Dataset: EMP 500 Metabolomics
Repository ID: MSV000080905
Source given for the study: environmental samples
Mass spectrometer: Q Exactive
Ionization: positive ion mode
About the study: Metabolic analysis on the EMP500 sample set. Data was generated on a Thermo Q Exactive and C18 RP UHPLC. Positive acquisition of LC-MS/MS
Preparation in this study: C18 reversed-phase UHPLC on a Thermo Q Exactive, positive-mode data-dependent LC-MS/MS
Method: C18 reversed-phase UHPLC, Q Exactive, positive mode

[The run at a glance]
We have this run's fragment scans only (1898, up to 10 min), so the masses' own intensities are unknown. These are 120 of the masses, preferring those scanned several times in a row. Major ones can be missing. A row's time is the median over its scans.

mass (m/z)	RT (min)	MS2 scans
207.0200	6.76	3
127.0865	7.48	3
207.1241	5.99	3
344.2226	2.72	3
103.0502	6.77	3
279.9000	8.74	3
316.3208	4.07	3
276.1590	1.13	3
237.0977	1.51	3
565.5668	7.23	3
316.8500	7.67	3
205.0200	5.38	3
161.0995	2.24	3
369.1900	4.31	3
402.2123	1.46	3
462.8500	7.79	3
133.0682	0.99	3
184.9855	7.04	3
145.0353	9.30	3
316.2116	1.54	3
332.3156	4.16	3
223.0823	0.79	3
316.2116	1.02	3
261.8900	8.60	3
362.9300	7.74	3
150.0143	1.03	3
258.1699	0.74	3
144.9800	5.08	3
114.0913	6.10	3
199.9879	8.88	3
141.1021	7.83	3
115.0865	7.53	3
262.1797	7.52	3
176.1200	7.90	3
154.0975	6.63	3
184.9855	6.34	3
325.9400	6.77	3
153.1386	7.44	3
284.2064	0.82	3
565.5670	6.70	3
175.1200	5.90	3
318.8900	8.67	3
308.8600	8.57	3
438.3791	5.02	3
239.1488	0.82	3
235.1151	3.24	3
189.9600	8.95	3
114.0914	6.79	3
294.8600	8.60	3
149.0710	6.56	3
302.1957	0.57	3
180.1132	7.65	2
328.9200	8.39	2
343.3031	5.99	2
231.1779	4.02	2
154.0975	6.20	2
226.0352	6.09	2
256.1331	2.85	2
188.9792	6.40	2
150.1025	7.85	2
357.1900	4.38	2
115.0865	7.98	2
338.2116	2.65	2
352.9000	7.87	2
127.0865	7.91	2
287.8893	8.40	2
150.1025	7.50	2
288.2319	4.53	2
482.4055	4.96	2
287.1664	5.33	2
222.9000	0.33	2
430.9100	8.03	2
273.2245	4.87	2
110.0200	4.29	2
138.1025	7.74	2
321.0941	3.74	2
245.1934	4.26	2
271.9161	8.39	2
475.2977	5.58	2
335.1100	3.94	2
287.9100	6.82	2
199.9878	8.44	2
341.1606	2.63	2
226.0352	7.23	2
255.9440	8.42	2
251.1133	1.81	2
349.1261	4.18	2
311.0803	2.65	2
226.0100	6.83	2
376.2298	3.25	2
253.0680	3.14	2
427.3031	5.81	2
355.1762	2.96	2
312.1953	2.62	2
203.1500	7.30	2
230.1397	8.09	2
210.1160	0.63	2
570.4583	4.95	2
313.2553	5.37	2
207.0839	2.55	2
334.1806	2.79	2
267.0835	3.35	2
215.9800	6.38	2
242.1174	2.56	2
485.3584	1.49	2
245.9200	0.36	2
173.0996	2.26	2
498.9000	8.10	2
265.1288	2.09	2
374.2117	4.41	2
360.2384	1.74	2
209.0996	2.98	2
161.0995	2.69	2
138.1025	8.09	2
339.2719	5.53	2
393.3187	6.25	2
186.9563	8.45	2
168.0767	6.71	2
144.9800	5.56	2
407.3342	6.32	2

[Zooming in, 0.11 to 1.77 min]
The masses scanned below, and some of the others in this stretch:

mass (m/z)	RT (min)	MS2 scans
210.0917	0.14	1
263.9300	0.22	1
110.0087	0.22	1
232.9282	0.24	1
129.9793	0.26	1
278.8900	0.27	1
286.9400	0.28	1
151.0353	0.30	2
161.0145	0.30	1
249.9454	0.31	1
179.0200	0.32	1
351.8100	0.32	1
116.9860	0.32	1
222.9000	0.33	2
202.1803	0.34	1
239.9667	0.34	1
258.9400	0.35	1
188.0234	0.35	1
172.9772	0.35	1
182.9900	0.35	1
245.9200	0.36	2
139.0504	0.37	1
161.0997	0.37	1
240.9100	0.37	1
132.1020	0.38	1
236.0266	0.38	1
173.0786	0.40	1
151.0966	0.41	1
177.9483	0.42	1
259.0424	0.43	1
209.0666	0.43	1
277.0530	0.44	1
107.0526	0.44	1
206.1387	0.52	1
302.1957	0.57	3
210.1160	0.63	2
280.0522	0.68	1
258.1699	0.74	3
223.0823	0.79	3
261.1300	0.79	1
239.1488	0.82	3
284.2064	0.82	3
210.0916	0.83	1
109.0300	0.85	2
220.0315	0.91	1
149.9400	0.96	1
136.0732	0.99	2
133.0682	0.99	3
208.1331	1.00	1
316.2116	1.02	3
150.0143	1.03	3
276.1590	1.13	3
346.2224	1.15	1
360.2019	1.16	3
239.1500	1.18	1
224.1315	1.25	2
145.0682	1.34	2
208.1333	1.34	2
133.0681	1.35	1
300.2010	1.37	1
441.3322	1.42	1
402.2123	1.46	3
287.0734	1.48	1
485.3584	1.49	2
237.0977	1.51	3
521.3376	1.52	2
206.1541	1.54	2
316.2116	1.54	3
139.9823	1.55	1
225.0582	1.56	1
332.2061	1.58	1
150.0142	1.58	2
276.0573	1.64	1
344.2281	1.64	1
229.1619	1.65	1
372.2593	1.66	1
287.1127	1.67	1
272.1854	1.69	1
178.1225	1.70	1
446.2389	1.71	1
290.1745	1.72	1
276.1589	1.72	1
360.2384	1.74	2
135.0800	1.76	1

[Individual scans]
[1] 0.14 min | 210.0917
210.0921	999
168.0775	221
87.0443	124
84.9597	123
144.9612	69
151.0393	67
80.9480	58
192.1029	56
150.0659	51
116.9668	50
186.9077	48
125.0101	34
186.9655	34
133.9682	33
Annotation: Small ions: 87.0443 C4H7O2+. Formula: undetermined. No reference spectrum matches.

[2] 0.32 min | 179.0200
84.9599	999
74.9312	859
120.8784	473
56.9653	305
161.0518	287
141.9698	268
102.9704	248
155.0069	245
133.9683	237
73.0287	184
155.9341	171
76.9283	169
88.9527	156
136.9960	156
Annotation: Reads as inorganic or metal-containing ion. Estimated probability 0.65.

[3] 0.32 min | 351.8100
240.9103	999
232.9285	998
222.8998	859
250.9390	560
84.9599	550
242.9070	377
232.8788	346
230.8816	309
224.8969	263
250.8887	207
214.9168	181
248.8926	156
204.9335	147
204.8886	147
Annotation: Reads as inorganic or metal-containing ion. Estimated probability 0.65.

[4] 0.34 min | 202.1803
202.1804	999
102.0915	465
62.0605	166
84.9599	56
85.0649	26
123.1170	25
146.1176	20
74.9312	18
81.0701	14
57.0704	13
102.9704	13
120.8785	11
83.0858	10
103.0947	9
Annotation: Fragments: 102.0915 C5H12NO+, 85.0649 C5H9O+, 62.0605 C2H8NO+. [M+H]+, C11H23NO2, C1(C)(C)CC(O)CC(C)(C)N1CCO, 4-Hydroxy-1-(2-hydroxyethyl)-2,2,6,6-tetramethylpiperidine [level 2]

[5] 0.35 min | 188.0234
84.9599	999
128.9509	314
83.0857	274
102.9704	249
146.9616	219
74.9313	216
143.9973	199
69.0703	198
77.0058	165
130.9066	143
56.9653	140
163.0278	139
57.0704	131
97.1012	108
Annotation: Precursor loses C3H9N to 128.9509. Formula: undetermined. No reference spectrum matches.

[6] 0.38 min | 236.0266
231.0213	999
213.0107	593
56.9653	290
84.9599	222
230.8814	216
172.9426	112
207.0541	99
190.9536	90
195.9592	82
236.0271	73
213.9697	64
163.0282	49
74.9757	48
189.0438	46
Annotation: Reads as calcium adduct ion (CaC6H14NO4S+). Estimated probability 0.70.

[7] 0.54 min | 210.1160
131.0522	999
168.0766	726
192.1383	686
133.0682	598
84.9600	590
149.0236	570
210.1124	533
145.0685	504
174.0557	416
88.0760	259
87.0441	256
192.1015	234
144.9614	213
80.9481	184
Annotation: Small ions: 88.0760 C4H10NO+. Formula: undetermined. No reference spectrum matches.

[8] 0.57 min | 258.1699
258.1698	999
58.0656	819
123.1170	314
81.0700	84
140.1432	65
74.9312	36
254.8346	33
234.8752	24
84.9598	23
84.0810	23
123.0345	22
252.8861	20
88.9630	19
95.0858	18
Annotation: Assigned product ions: 140.1432 C9H18N+, 123.1170 C9H15+, 81.0700 C6H9+, 58.0656 C3H8N+. C13H24NO4+; most likely C13H23NO4 as [M+H]+. No structure assigned. Estimated probability 0.98.
Candidates for C13H23NO4 [M+H]+, with the chance of each:
4-oxo-4-(2,2,6,6-tetramethylpiperidin-4-yl)oxybutanoic acid, CC1(C)CC(OC(=O)CCC(=O)O)CC(C)(C)N1 0.39
COC(=O)CC(=O)OC1CC(C)(C)NC(C)(C)C1 0.07
other 0.54

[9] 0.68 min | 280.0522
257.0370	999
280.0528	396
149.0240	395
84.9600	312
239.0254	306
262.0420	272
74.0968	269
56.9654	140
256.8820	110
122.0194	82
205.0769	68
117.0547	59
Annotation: Precursor loses H2O to 262.0420. Small ions: 117.0547 C5H9O3+, 74.0968 C4H12N+. Formula: undetermined. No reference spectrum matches.

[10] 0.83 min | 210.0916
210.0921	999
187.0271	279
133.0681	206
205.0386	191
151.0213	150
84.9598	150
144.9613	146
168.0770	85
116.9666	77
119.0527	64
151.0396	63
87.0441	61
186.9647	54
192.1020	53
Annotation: Small ions: 87.0441 C4H7O2+. Formula: undetermined. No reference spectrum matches.

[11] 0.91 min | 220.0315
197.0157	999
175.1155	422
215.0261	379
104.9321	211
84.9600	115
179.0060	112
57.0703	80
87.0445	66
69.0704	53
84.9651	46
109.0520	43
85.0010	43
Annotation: Formula: undetermined. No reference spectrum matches.

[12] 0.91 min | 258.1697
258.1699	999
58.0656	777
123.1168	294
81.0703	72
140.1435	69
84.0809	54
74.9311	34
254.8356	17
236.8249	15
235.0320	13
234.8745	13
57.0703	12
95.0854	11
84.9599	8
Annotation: Assigned ions: 123.1168 C9H15+, 81.0703 C6H9+, 58.0656 C3H8N+. C13H24NO4+; most likely C13H23NO4 as [M+H]+. No structure assigned. Estimated probability 0.99.
Candidates for C13H23NO4 [M+H]+, with the chance of each:
4-oxo-4-(2,2,6,6-tetramethylpiperidin-4-yl)oxybutanoic acid, CC1(C)CC(OC(=O)CCC(=O)O)CC(C)(C)N1 0.39
COC(=O)CC(=O)OC1CC(C)(C)NC(C)(C)C1 0.07
other 0.54

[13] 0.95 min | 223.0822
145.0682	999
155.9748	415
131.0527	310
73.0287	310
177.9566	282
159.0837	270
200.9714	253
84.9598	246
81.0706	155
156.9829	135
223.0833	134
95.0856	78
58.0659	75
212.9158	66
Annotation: Fragment formulas: 159.0837 C8H15OS+, 145.0682 C7H13OS+, 131.0527 C6H11OS+, 95.0856 C7H11+, 81.0706 C6H9+, 73.0287 C3H5O2+. Tentative composition C9H19O2S2+. Estimated probability 0.54.

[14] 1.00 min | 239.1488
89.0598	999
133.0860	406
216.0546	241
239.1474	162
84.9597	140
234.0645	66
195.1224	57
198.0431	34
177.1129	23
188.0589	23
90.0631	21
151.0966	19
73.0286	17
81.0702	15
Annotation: Peaks explained: 195.1224 C8H19O5+, 133.0860 C6H13O3+, 89.0598 C4H9O2+. Ion formula C10H23O6+; adduct and structure open. Estimated probability 1.00. Likely class: Organooxygen compounds. May be an in-source fragment.

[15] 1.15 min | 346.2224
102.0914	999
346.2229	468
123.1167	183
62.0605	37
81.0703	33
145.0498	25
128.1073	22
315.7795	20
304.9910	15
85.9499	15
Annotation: Assigned product ions: 123.1167 C9H15+, 102.0914 C5H12NO+. Ion formula C17H32NO6+; adduct and structure open. Estimated probability 0.99.

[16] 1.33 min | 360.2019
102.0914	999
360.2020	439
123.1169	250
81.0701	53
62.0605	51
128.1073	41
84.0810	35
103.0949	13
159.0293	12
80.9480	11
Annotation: Assigned product ions: 123.1169 C9H15+, 102.0914 C5H12NO+, 81.0701 C6H9+. Ion formula C17H30NO7+; adduct and structure open. Estimated probability 0.97.

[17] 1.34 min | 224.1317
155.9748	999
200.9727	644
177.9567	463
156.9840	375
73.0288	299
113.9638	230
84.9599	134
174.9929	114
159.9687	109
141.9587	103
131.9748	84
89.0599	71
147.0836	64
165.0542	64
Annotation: Small ions: 89.0599 C4H9O2+. Formula: undetermined. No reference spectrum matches.

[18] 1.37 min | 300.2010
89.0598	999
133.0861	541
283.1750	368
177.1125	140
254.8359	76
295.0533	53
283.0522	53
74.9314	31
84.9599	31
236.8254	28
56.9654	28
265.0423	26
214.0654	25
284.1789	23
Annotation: Fragments: 133.0861 C6H13O3+, 89.0598 C4H9O2+. Best structure, with high confidence: Hexaethylene glycol, OCCOCCOCCOCCOCCOCCO (C12H26O7, [M+NH4]+). Estimated probability 0.92. Likely class: Organooxygen compounds.
Candidates for C12H26O7 [M+NH4]+, with the chance of each:
Hexaethylene glycol, OCCOCCOCCOCCOCCOCCO 0.92
other 0.08

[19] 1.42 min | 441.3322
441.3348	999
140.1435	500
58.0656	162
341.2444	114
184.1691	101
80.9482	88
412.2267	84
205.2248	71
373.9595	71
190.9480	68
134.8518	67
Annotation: Fragments: 341.2444 C18H33N2O4+, 140.1435 C9H18N+, 58.0656 C3H8N+. C24H45N2O5+; most likely C24H44N2O5 as [M+H]+. No structure assigned. Estimated probability 0.94.

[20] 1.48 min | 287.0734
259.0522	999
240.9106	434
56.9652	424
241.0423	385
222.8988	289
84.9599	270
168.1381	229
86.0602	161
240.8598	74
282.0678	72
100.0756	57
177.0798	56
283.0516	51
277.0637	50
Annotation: Small ions: 100.0756 C5H10NO+, 86.0602 C4H8NO+. Formula: undetermined. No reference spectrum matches.

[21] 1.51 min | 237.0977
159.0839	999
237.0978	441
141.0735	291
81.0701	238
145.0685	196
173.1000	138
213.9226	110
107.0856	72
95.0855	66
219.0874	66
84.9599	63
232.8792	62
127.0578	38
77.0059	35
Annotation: Assigned product ions: 159.0839 C8H15OS+, 145.0685 C7H13OS+, 141.0735 C8H13S+, 81.0701 C6H9+. Tentative composition C10H21O2S2+. Estimated probability 0.56.

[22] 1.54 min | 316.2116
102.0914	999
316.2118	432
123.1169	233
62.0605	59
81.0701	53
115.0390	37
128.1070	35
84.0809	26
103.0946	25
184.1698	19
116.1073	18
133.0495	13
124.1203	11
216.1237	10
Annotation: Fragments: 123.1169 C9H15+, 102.0914 C5H12NO+, 62.0605 C2H8NO+. C16H30NO5+; most likely C16H29NO5 as [M+H]+. No structure assigned. Estimated probability 0.91. Likely class: Fatty Acyls.
Candidates for C16H29NO5 [M+H]+, with the chance of each:
COC(=O)CCC(=O)OCCN1C(C)(C)CC(O)CC1(C)C 0.11
CC1(C)CC(OC(=O)CCCC(=O)O)CC(C)(C)N1CCO (in silico) 0.03
COC(=O)CCC(=O)OC1CC(C)(C)N(CCO)C(C)(C)C1 (in silico) 0.03
other 0.83

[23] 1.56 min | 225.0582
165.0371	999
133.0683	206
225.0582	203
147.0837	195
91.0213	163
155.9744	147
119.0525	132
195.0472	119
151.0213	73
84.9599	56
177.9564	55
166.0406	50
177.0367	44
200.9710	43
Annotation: Precursor loses CH2O to 195.0472, C2H4O2 to 165.0371. Candidate ion formulas, none certain: C11H13O3S+ 0.63. Under C11H13O3S+: assigned product ions: 195.0472 C10H11O2S+, 177.0367 C10H9OS+, 165.0371 C9H9OS+, 151.0213 C8H7OS+, 91.0213 C3H7OS+. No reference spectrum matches.

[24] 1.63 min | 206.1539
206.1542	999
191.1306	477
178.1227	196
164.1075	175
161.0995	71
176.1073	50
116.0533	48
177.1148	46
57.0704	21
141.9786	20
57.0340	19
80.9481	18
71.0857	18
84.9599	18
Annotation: Precursor loses C2H4 to 178.1227, C3H6 to 164.1075. Fragments: 178.1227 C11H16NO+, 176.1073 C11H14NO+, 164.1075 C10H14NO+, 57.0704 C4H9+. C13H20NO+; most likely C13H19NO as [M+H]+. No structure assigned. Estimated probability 0.73.

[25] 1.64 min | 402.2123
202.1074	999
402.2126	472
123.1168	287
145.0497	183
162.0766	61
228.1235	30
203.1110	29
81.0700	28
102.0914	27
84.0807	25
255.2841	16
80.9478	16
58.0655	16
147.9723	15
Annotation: Assigned ions: 202.1074 C9H16NO4+, 162.0766 C6H12NO4+, 145.0497 C6H9O4+, 123.1168 C9H15+. Ion formula C19H32NO8+; adduct and structure open. Estimated probability 0.98. Likely class: Carboxylic acids and derivatives.

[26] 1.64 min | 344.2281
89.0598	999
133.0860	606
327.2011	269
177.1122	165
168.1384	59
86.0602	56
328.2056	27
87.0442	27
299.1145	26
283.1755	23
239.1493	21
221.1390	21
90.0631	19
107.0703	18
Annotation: Assigned ions: 327.2011 C14H31O8+, 177.1122 C8H17O4+, 133.0860 C6H13O3+, 89.0598 C4H9O2+. Best structure, with high confidence: heptaethylene glycol, OCCOCCOCCOCCOCCOCCOCCO (C14H30O8, [M+NH4]+). Estimated probability 0.96. Likely class: Organooxygen compounds.
Candidates for C14H30O8 [M+NH4]+, with the chance of each:
heptaethylene glycol, OCCOCCOCCOCCOCCOCCOCCO 0.96
other 0.04

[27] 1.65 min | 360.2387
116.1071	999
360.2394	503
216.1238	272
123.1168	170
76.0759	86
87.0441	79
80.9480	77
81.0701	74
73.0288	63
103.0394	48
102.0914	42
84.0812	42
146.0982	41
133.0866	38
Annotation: Peaks explained: 216.1238 C10H18NO4+, 123.1168 C9H15+, 116.1071 C6H14NO+, 76.0759 C3H10NO+. C18H34NO6+; most likely C18H33NO6 as [M+H]+. No structure assigned. Estimated probability 0.91.

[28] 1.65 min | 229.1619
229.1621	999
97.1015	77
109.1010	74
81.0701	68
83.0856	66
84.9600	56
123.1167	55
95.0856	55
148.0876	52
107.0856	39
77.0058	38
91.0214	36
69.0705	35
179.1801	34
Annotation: Fragments: 123.1167 C9H15+, 109.1010 C8H13+, 97.1015 C7H13+, 95.0856 C7H11+, 83.0856 C6H11+, 81.0701 C6H9+. C13H25OS+; most likely C13H24OS as [M+H]+. No structure assigned. Estimated probability 0.81.

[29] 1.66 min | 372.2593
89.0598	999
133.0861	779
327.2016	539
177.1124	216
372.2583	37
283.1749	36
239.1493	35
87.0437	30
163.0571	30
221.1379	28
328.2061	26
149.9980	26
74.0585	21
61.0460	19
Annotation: Assigned product ions: 327.2016 C14H31O8+, 177.1124 C8H17O4+, 133.0861 C6H13O3+, 89.0598 C4H9O2+. C16H38NO8+; most likely C16H34O8 as [M+NH4]+. No structure assigned. Estimated probability 0.95. Likely class: Organooxygen compounds.
Candidates for C16H34O8 [M+NH4]+, with the chance of each:
CCOCCOCCOCCOCCOCCOCCOCCO 0.20
other 0.80

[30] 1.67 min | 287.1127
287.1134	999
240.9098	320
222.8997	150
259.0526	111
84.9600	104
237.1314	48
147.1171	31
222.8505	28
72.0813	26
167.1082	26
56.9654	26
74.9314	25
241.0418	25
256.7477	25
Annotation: Tentative composition C13H19O7+. This ion alone may not settle the call.

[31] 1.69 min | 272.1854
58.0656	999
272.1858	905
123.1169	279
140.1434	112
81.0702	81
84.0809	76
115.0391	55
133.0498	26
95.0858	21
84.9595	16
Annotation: Assigned ions: 140.1434 C9H18N+, 123.1169 C9H15+, 58.0656 C3H8N+. Ion formula C14H26NO4+; adduct and structure open. Estimated probability 1.00. Likely class: Fatty Acyls.

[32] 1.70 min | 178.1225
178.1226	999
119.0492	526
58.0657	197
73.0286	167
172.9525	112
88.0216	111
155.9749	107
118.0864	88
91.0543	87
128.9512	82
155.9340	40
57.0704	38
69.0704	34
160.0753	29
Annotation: Fragment formulas: 119.0492 C8H7O+, 91.0543 C7H7+, 58.0657 C3H8N+, 57.0704 C4H9+. Ion formula C11H16NO+; adduct and structure open. Estimated probability 1.00.
Candidates for C11H16NO [M]+, with the chance of each:
trimethyl(phenacyl)azanium, C[N+](C)(C)CC(=O)c1ccccc1 0.22
(2-formylphenyl)methyl-trimethylazanium, C[N+](C)(C)Cc1ccccc1C=O 0.14
(3-formylphenyl)methyl-trimethylazanium, C[N+](C)(C)Cc1cccc(C=O)c1 0.10
(4-formylphenyl)methyl-trimethylazanium, C[N+](C)(C)Cc1ccc(C=O)cc1 0.03
other 0.51

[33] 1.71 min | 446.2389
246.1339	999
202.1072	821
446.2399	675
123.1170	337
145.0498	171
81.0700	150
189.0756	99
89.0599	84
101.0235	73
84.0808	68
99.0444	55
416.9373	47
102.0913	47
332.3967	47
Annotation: Assigned ions: 246.1339 C11H20NO5+, 202.1072 C9H16NO4+, 123.1170 C9H15+. Precursor ion composition C21H36NO9+; no structure assigned.

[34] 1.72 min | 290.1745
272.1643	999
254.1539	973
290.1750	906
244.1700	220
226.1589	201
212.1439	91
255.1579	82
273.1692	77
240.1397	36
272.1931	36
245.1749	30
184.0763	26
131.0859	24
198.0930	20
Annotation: Fragment formulas: 272.1643 C17H22NO2+, 254.1539 C17H20NO+, 244.1700 C16H22NO+. Ion formula C17H24NO3+; adduct and structure open. Estimated probability 0.95.

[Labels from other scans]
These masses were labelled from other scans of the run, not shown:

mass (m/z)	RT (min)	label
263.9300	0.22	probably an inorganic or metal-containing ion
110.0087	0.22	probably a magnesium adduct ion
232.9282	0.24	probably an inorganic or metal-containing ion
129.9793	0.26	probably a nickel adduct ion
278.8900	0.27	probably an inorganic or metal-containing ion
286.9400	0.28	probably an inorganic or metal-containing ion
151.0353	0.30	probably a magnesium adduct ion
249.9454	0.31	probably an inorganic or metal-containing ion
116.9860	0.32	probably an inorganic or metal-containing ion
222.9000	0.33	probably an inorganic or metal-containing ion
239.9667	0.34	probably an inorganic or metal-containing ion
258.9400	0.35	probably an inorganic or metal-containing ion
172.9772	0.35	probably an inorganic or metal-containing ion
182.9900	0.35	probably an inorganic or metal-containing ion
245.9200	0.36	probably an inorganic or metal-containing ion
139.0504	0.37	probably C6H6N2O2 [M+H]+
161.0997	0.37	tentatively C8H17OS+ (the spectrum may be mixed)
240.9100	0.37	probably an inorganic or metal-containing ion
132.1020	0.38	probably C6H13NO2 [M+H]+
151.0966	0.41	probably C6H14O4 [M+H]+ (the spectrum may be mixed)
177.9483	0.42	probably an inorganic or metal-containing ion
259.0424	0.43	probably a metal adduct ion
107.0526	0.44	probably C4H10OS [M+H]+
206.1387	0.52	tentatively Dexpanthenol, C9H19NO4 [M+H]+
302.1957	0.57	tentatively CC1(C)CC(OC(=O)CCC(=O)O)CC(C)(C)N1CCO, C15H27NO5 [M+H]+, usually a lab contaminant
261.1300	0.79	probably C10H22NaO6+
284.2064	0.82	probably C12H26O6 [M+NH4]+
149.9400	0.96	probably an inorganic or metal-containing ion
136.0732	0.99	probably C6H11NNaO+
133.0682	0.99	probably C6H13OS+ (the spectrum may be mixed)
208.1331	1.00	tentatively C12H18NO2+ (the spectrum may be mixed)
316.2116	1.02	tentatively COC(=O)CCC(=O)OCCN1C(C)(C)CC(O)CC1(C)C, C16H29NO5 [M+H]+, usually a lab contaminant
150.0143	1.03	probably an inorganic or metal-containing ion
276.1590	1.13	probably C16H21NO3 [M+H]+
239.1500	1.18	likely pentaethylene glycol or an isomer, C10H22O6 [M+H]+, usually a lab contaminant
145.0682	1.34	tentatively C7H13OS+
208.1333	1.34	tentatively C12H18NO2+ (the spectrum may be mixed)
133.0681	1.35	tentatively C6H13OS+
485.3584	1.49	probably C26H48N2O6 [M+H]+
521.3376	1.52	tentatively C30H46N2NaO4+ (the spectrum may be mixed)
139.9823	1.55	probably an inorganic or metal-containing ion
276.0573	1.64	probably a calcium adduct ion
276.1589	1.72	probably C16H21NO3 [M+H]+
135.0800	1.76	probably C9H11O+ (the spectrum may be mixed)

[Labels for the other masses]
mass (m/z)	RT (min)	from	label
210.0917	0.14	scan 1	unlabelled
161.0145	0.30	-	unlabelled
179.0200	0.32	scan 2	probably an inorganic or metal-containing ion
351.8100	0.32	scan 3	probably an inorganic or metal-containing ion
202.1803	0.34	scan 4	putatively 4-Hydroxy-1-(2-hydroxyethyl)-2,2,6,6-tetramethylpiperidine, C11H23NO2 [M+H]+, usually a lab contaminant
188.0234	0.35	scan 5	unlabelled
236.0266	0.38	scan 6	probably a calcium adduct ion
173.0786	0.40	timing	probably [M+Na]+ of the molecule that gives 151.0966 (C6H14O4)
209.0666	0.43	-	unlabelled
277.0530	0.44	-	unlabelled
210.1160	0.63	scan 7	unlabelled
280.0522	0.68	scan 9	unlabelled
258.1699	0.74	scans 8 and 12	probably C13H23NO4 [M+H]+
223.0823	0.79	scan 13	tentatively C9H19O2S2+
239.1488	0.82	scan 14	C10H23O6+
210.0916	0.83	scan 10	unlabelled
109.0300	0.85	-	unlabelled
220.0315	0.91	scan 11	unlabelled
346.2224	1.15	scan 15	C17H32NO6+
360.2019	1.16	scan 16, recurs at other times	C17H30NO7+ (perhaps background, or a peak's tail)
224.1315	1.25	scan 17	unlabelled
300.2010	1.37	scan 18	Hexaethylene glycol, C12H26O7 [M+NH4]+, usually a lab contaminant
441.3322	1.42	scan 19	probably C24H44N2O5 [M+H]+
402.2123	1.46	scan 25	C19H32NO8+
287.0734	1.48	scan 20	unlabelled
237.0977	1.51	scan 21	tentatively C10H21O2S2+
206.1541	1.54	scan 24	probably C13H19NO [M+H]+
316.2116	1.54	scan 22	probably C16H29NO5 [M+H]+
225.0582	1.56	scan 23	unlabelled
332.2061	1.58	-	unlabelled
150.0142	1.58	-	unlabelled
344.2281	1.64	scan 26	heptaethylene glycol, C14H30O8 [M+NH4]+, usually a lab contaminant
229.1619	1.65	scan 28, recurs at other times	probably C13H24OS [M+H]+ (perhaps background, or a peak's tail)
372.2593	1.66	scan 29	probably C16H34O8 [M+NH4]+, in a PEG-type series, so probably a contaminant
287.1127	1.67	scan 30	tentatively C13H19O7+
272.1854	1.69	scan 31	C14H26NO4+
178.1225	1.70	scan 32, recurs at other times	C11H16NO+ (perhaps background, or a peak's tail)
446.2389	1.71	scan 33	C21H36NO9+
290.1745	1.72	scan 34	C17H24NO3+
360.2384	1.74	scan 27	probably C18H33NO6 [M+H]+

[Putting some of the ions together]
- At 0.41 min, 2 masses probably come from one molecule, C6H14O4: 151.0966 [M+H]+ and 173.0786 [M+Na]+.